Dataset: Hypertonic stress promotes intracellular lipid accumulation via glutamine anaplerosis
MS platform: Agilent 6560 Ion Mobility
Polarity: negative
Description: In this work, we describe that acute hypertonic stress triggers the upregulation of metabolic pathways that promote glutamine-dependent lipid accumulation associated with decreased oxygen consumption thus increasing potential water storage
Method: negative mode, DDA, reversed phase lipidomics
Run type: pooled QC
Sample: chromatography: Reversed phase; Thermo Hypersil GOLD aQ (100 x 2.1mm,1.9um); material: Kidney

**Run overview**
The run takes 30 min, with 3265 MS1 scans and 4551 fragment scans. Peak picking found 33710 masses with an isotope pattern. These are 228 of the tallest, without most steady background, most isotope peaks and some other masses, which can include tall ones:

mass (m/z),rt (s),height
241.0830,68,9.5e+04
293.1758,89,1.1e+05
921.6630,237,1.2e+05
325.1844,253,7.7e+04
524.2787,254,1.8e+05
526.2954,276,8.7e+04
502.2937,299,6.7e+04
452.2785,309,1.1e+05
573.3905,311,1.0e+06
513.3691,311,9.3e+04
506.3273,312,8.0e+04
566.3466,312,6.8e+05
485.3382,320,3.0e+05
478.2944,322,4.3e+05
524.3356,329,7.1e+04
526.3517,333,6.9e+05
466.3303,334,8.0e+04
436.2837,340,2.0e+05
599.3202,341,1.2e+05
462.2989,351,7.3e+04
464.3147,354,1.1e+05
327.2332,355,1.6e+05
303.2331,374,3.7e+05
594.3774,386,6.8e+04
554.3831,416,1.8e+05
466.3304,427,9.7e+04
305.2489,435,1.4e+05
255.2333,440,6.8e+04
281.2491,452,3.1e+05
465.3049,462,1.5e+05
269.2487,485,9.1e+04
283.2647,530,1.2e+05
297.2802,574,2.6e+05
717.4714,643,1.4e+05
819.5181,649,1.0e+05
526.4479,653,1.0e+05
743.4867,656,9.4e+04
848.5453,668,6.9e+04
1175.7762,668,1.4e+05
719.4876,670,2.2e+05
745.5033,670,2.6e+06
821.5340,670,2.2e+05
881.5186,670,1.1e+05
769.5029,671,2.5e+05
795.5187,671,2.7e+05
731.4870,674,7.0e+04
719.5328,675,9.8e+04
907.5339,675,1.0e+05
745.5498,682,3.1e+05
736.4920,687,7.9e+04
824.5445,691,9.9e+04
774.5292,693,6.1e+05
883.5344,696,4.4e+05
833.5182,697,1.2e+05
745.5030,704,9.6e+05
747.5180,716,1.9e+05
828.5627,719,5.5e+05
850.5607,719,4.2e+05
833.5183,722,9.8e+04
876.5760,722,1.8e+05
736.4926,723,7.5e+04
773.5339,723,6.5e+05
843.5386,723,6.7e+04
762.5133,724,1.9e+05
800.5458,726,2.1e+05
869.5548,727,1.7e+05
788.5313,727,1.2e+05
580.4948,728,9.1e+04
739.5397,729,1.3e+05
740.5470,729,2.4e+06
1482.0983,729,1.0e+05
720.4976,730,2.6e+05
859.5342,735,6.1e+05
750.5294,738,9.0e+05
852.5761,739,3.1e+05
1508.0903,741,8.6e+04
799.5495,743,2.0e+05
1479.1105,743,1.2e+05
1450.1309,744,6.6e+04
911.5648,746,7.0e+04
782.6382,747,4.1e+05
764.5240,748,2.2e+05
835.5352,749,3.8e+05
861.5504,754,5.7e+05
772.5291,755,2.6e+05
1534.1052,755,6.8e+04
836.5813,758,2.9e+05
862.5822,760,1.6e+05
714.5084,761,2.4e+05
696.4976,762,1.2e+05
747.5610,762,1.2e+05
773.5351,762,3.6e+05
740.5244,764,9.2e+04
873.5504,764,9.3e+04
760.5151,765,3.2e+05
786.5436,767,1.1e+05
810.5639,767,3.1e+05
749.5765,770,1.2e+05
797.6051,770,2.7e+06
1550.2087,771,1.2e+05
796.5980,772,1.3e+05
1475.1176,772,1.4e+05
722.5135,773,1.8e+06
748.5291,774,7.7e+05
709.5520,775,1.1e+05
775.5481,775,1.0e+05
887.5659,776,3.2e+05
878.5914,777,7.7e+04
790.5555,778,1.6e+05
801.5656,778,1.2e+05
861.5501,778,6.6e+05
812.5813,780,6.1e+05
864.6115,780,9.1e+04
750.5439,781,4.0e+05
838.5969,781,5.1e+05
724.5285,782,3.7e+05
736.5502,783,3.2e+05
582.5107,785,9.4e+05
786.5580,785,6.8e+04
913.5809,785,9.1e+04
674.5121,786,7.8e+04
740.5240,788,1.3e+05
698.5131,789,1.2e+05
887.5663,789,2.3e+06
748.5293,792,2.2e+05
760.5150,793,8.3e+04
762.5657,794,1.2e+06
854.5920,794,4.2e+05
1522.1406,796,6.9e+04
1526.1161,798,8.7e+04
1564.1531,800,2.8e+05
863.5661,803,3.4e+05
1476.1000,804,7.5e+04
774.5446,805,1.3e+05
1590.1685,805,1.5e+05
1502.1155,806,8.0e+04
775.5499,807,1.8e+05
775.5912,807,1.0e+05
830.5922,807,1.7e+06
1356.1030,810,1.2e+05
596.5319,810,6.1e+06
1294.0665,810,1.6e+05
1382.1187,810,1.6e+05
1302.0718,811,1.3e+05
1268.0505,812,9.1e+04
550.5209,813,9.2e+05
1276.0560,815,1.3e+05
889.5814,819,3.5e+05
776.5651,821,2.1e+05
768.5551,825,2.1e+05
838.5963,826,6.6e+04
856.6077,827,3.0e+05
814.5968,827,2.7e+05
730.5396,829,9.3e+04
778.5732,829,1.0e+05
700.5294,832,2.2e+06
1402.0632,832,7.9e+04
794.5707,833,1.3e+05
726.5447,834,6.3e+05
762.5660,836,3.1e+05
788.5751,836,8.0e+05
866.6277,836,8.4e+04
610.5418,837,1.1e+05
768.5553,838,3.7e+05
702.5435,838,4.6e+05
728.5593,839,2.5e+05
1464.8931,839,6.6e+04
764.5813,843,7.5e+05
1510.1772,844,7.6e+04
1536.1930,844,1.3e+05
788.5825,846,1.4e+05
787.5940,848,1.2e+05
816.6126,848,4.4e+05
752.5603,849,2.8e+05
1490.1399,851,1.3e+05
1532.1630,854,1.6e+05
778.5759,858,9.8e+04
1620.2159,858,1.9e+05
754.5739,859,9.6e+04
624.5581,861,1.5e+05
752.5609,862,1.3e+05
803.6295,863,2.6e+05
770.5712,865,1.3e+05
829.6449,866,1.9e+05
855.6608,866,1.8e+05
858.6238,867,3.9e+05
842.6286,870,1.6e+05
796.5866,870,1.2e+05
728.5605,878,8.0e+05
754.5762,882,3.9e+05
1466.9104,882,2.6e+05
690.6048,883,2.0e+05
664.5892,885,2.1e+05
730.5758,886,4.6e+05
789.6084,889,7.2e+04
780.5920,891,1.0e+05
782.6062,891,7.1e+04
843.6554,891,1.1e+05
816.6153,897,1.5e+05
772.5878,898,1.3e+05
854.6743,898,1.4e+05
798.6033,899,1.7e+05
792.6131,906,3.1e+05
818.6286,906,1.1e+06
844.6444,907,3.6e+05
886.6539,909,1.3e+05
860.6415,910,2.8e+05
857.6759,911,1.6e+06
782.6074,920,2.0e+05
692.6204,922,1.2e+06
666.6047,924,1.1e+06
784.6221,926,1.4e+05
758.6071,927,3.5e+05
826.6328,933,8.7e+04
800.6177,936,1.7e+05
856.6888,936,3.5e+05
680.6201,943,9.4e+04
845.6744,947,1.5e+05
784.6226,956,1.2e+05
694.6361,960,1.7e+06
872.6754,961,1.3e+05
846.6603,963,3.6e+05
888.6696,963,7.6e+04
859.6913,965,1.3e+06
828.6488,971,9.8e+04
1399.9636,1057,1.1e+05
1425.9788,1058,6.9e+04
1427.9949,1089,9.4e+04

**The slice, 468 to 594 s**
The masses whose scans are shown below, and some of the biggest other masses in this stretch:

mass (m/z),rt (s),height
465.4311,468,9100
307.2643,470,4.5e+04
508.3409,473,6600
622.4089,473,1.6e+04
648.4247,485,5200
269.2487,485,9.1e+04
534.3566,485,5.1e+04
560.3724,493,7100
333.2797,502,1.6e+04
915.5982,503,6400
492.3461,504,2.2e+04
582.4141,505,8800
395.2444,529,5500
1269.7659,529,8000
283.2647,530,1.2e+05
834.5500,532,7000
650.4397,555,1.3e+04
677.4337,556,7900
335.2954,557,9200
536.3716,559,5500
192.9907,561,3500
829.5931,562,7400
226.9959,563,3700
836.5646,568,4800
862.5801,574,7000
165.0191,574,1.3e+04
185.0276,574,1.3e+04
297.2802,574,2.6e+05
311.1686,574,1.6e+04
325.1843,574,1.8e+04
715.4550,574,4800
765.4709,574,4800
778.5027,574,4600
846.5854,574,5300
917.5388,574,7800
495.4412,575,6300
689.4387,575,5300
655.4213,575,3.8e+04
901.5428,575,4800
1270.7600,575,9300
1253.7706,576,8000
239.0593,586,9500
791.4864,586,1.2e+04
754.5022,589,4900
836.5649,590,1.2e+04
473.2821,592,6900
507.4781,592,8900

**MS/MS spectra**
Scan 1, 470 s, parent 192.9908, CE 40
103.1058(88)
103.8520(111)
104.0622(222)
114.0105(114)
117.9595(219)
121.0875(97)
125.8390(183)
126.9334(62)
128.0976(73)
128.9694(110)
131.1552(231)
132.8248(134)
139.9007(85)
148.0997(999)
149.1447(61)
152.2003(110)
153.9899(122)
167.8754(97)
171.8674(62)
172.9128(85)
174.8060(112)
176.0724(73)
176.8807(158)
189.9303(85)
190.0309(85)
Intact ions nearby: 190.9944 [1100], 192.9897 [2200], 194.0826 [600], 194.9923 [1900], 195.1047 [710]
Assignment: Mass differences fit C2H5NO2 to 117.9595.

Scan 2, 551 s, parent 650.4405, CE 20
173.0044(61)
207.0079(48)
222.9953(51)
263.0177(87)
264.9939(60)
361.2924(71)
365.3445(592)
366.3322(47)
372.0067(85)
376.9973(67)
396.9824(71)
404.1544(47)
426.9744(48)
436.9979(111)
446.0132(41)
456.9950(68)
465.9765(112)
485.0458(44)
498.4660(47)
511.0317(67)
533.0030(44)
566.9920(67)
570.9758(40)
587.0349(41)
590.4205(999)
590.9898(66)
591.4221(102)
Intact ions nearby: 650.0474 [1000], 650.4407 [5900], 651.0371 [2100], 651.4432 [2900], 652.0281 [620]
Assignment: Composition C33H65NO9P-; not identified further. A better scan would help confirm this.

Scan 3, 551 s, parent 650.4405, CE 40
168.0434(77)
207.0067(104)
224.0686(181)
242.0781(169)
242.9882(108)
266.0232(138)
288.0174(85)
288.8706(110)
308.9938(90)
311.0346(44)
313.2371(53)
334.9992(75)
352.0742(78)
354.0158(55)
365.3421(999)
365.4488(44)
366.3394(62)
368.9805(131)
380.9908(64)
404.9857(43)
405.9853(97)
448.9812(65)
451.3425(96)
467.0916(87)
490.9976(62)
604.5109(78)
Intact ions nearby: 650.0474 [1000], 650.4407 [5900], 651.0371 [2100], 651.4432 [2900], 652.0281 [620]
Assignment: Probably LPC 24:1, C32H64NO7P, as [M+HCOO]-.
Peak assignments: 168.0434: C4H11NO4P-; 207.0067: C6H8O6P-; 224.0686: C7H15NO5P-; 242.0781: C11H14O6-•; 313.2371: C18H33O4-; 365.3421: C24H45O2-; 451.3425: C27H47O5-

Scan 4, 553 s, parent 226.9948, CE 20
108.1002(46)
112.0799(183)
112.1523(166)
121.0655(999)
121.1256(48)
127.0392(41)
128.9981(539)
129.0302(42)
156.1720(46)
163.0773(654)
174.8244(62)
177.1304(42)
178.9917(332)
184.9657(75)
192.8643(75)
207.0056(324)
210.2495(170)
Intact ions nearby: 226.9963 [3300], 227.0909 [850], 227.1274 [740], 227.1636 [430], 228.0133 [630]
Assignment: Mass differences fit CH4S to 178.9917.

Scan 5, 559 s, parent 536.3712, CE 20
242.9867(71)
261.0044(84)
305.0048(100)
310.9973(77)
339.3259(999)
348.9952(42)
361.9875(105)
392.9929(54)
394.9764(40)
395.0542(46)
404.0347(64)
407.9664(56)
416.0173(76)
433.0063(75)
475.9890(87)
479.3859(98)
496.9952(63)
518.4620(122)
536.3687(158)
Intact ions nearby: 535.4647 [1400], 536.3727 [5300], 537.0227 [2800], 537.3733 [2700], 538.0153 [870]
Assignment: Ranked ion formulas (unconfirmed): C27H55NO7P-, score 0.22. The spectrum may be mixed.

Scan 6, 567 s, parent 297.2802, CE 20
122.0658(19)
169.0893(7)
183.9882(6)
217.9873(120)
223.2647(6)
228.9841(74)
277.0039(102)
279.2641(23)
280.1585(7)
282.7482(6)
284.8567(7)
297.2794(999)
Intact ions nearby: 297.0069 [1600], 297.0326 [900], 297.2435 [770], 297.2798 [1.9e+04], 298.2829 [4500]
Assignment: Likely formula C19H38O2 ([M-H]-, ion C19H37O2-).

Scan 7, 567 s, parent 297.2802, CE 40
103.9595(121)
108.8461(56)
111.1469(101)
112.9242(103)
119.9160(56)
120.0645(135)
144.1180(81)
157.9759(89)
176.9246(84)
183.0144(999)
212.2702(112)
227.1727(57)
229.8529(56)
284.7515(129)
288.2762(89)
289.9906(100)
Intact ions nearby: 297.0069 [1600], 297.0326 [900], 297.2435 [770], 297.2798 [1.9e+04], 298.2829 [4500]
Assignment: Ion formula probably C19H37O2-. Much of the strong signal is not assigned to this ion.

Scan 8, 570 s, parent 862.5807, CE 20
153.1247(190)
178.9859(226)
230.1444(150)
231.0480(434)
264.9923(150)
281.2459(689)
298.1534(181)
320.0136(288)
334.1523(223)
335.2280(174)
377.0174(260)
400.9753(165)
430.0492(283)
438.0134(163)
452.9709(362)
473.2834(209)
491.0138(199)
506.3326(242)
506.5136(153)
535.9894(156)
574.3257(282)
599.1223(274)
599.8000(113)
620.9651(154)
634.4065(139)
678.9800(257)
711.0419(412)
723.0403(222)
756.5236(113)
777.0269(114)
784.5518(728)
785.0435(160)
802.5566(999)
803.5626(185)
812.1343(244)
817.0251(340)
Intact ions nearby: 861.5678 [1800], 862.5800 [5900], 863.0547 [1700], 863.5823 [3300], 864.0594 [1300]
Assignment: Ion formula probably C45H85NO12P-.

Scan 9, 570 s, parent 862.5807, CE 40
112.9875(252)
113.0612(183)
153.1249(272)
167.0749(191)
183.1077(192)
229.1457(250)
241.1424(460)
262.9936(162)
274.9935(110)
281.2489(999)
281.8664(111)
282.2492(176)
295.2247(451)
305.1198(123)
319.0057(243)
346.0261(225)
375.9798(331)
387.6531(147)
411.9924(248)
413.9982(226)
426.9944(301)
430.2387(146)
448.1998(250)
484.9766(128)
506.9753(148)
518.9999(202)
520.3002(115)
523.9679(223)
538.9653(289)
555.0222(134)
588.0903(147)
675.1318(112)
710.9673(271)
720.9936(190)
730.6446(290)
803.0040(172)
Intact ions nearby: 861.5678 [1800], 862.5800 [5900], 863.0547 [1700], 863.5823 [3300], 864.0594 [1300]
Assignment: Ion formula probably C45H85NO12P-.

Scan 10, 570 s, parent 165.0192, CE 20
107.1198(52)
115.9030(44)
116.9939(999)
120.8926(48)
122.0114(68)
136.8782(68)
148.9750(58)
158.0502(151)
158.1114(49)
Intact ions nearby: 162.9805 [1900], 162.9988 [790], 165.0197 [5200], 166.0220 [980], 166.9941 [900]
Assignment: Ion formula probably C8H5O4-. Much of the strong signal is not assigned to this ion.

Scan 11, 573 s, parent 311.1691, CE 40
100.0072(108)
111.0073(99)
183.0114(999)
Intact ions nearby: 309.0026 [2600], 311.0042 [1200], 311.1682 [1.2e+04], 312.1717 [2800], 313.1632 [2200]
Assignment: Ranked ion formulas (unconfirmed): C17H27O3S-, score 0.28.

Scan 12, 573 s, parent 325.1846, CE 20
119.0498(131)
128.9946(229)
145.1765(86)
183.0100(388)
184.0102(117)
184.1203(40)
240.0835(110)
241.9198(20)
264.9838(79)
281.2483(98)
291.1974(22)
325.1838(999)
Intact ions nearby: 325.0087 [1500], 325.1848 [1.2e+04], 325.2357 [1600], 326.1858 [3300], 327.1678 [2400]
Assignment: Ion formula probably C18H29O3S-. A better scan would help confirm this.

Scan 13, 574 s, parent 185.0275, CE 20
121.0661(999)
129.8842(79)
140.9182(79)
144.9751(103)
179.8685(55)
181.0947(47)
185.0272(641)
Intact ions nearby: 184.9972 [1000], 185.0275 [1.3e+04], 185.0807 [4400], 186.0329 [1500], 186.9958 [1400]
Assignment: Ranked ion formulas (unconfirmed): C8H9O3S-, score 0.60. If right, neutral C8H10O3S, [M-H]-.

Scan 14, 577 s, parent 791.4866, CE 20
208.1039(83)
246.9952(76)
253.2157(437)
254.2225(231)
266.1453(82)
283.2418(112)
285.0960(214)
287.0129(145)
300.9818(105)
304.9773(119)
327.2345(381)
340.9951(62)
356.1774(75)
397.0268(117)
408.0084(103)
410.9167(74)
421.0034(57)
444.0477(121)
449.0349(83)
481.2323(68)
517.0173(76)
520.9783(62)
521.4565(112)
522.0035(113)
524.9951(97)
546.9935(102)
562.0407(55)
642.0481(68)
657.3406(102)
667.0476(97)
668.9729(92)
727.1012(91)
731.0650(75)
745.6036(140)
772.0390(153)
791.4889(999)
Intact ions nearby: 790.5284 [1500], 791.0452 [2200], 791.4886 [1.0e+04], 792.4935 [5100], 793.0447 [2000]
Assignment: Likely formula C44H73O10P ([M-H]-, ion C44H72O10P-).

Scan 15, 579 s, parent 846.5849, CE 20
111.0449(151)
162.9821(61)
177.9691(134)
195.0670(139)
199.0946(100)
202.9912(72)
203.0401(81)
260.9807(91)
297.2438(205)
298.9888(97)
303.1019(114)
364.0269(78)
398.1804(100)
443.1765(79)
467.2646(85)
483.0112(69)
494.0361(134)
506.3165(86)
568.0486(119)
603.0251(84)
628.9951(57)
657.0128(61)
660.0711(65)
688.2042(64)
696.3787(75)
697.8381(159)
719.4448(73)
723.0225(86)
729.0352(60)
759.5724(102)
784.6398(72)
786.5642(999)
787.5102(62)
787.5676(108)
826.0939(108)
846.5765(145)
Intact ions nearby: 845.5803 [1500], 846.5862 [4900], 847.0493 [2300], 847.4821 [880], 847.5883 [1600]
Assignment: Not annotated.

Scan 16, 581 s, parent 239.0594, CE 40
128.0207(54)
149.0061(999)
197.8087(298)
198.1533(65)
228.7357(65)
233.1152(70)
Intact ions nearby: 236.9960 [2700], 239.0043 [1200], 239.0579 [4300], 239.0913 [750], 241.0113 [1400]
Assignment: Ranked ion formulas (unconfirmed): C8H15O6S-, score 0.09.

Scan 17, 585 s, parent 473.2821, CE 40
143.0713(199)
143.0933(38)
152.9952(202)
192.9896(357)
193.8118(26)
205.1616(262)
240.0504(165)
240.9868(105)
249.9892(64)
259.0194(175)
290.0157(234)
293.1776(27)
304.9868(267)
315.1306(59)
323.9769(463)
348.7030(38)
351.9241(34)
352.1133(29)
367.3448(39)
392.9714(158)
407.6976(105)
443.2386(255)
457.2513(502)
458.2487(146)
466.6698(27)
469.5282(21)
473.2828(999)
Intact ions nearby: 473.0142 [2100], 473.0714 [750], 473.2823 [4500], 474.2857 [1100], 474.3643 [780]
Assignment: Unassigned.

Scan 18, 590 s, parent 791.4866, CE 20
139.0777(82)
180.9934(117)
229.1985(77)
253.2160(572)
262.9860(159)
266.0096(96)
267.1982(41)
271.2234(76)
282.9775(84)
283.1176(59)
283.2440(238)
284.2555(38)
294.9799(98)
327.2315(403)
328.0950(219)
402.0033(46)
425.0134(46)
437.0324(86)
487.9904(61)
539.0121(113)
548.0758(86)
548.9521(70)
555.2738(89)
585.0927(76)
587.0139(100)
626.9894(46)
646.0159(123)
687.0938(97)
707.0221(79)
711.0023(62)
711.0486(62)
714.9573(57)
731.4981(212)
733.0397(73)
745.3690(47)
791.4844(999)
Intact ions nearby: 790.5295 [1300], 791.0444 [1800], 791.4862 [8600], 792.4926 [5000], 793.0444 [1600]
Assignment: Likely formula C44H73O10P ([M-H]-, ion C44H72O10P-).

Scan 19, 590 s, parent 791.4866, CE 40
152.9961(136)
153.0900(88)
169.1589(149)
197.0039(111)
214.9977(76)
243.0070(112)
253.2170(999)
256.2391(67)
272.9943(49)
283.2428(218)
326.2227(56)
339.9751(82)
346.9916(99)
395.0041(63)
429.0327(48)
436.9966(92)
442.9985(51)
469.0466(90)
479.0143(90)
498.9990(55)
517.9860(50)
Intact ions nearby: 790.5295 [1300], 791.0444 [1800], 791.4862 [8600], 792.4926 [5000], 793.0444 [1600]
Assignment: Ion formula probably C44H72O10P-.
Peak assignments: 152.9961: C3H6O5P-; 169.1589: C11H21O-; 253.2170: C16H29O2-; 283.2428: C21H31-

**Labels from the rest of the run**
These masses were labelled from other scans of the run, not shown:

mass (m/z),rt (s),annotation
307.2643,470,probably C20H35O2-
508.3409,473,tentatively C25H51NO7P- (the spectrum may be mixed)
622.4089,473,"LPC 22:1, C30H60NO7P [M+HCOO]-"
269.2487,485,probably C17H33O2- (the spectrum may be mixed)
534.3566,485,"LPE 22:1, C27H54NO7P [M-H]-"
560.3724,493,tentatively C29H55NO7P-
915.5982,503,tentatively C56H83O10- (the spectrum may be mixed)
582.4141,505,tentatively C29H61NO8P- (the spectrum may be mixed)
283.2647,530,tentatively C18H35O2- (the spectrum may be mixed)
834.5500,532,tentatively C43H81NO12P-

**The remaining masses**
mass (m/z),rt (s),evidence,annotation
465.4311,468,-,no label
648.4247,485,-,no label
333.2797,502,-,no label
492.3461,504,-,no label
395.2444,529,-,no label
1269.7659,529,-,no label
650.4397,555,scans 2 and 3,"likely LPC 24:1, C32H64NO7P [M+HCOO]-"
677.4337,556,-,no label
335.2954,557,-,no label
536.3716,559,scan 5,no label
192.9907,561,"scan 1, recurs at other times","no label (perhaps background, or a peak's tail)"
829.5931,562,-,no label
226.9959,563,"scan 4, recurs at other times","no label (perhaps background, or a peak's tail)"
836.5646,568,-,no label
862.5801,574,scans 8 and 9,tentatively C45H85NO12P-
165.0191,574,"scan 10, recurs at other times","tentatively C8H5O4- (the spectrum may be mixed) (perhaps background, or a peak's tail)"
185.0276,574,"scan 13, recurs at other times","no label (perhaps background, or a peak's tail)"
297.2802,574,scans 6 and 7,probably C19H38O2 [M-H]-
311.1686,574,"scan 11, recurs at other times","no label (perhaps background, or a peak's tail)"
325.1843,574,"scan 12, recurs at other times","tentatively C18H29O3S- (perhaps background, or a peak's tail)"
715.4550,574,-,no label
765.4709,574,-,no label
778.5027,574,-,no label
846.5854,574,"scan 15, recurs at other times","no label (perhaps background, or a peak's tail)"
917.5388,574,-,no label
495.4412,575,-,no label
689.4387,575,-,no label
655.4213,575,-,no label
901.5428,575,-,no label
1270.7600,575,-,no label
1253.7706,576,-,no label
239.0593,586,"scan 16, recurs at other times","no label (perhaps background, or a peak's tail)"
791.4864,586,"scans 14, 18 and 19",probably C44H73O10P [M-H]-
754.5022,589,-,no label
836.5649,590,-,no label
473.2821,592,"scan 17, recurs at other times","no label (perhaps background, or a peak's tail)"
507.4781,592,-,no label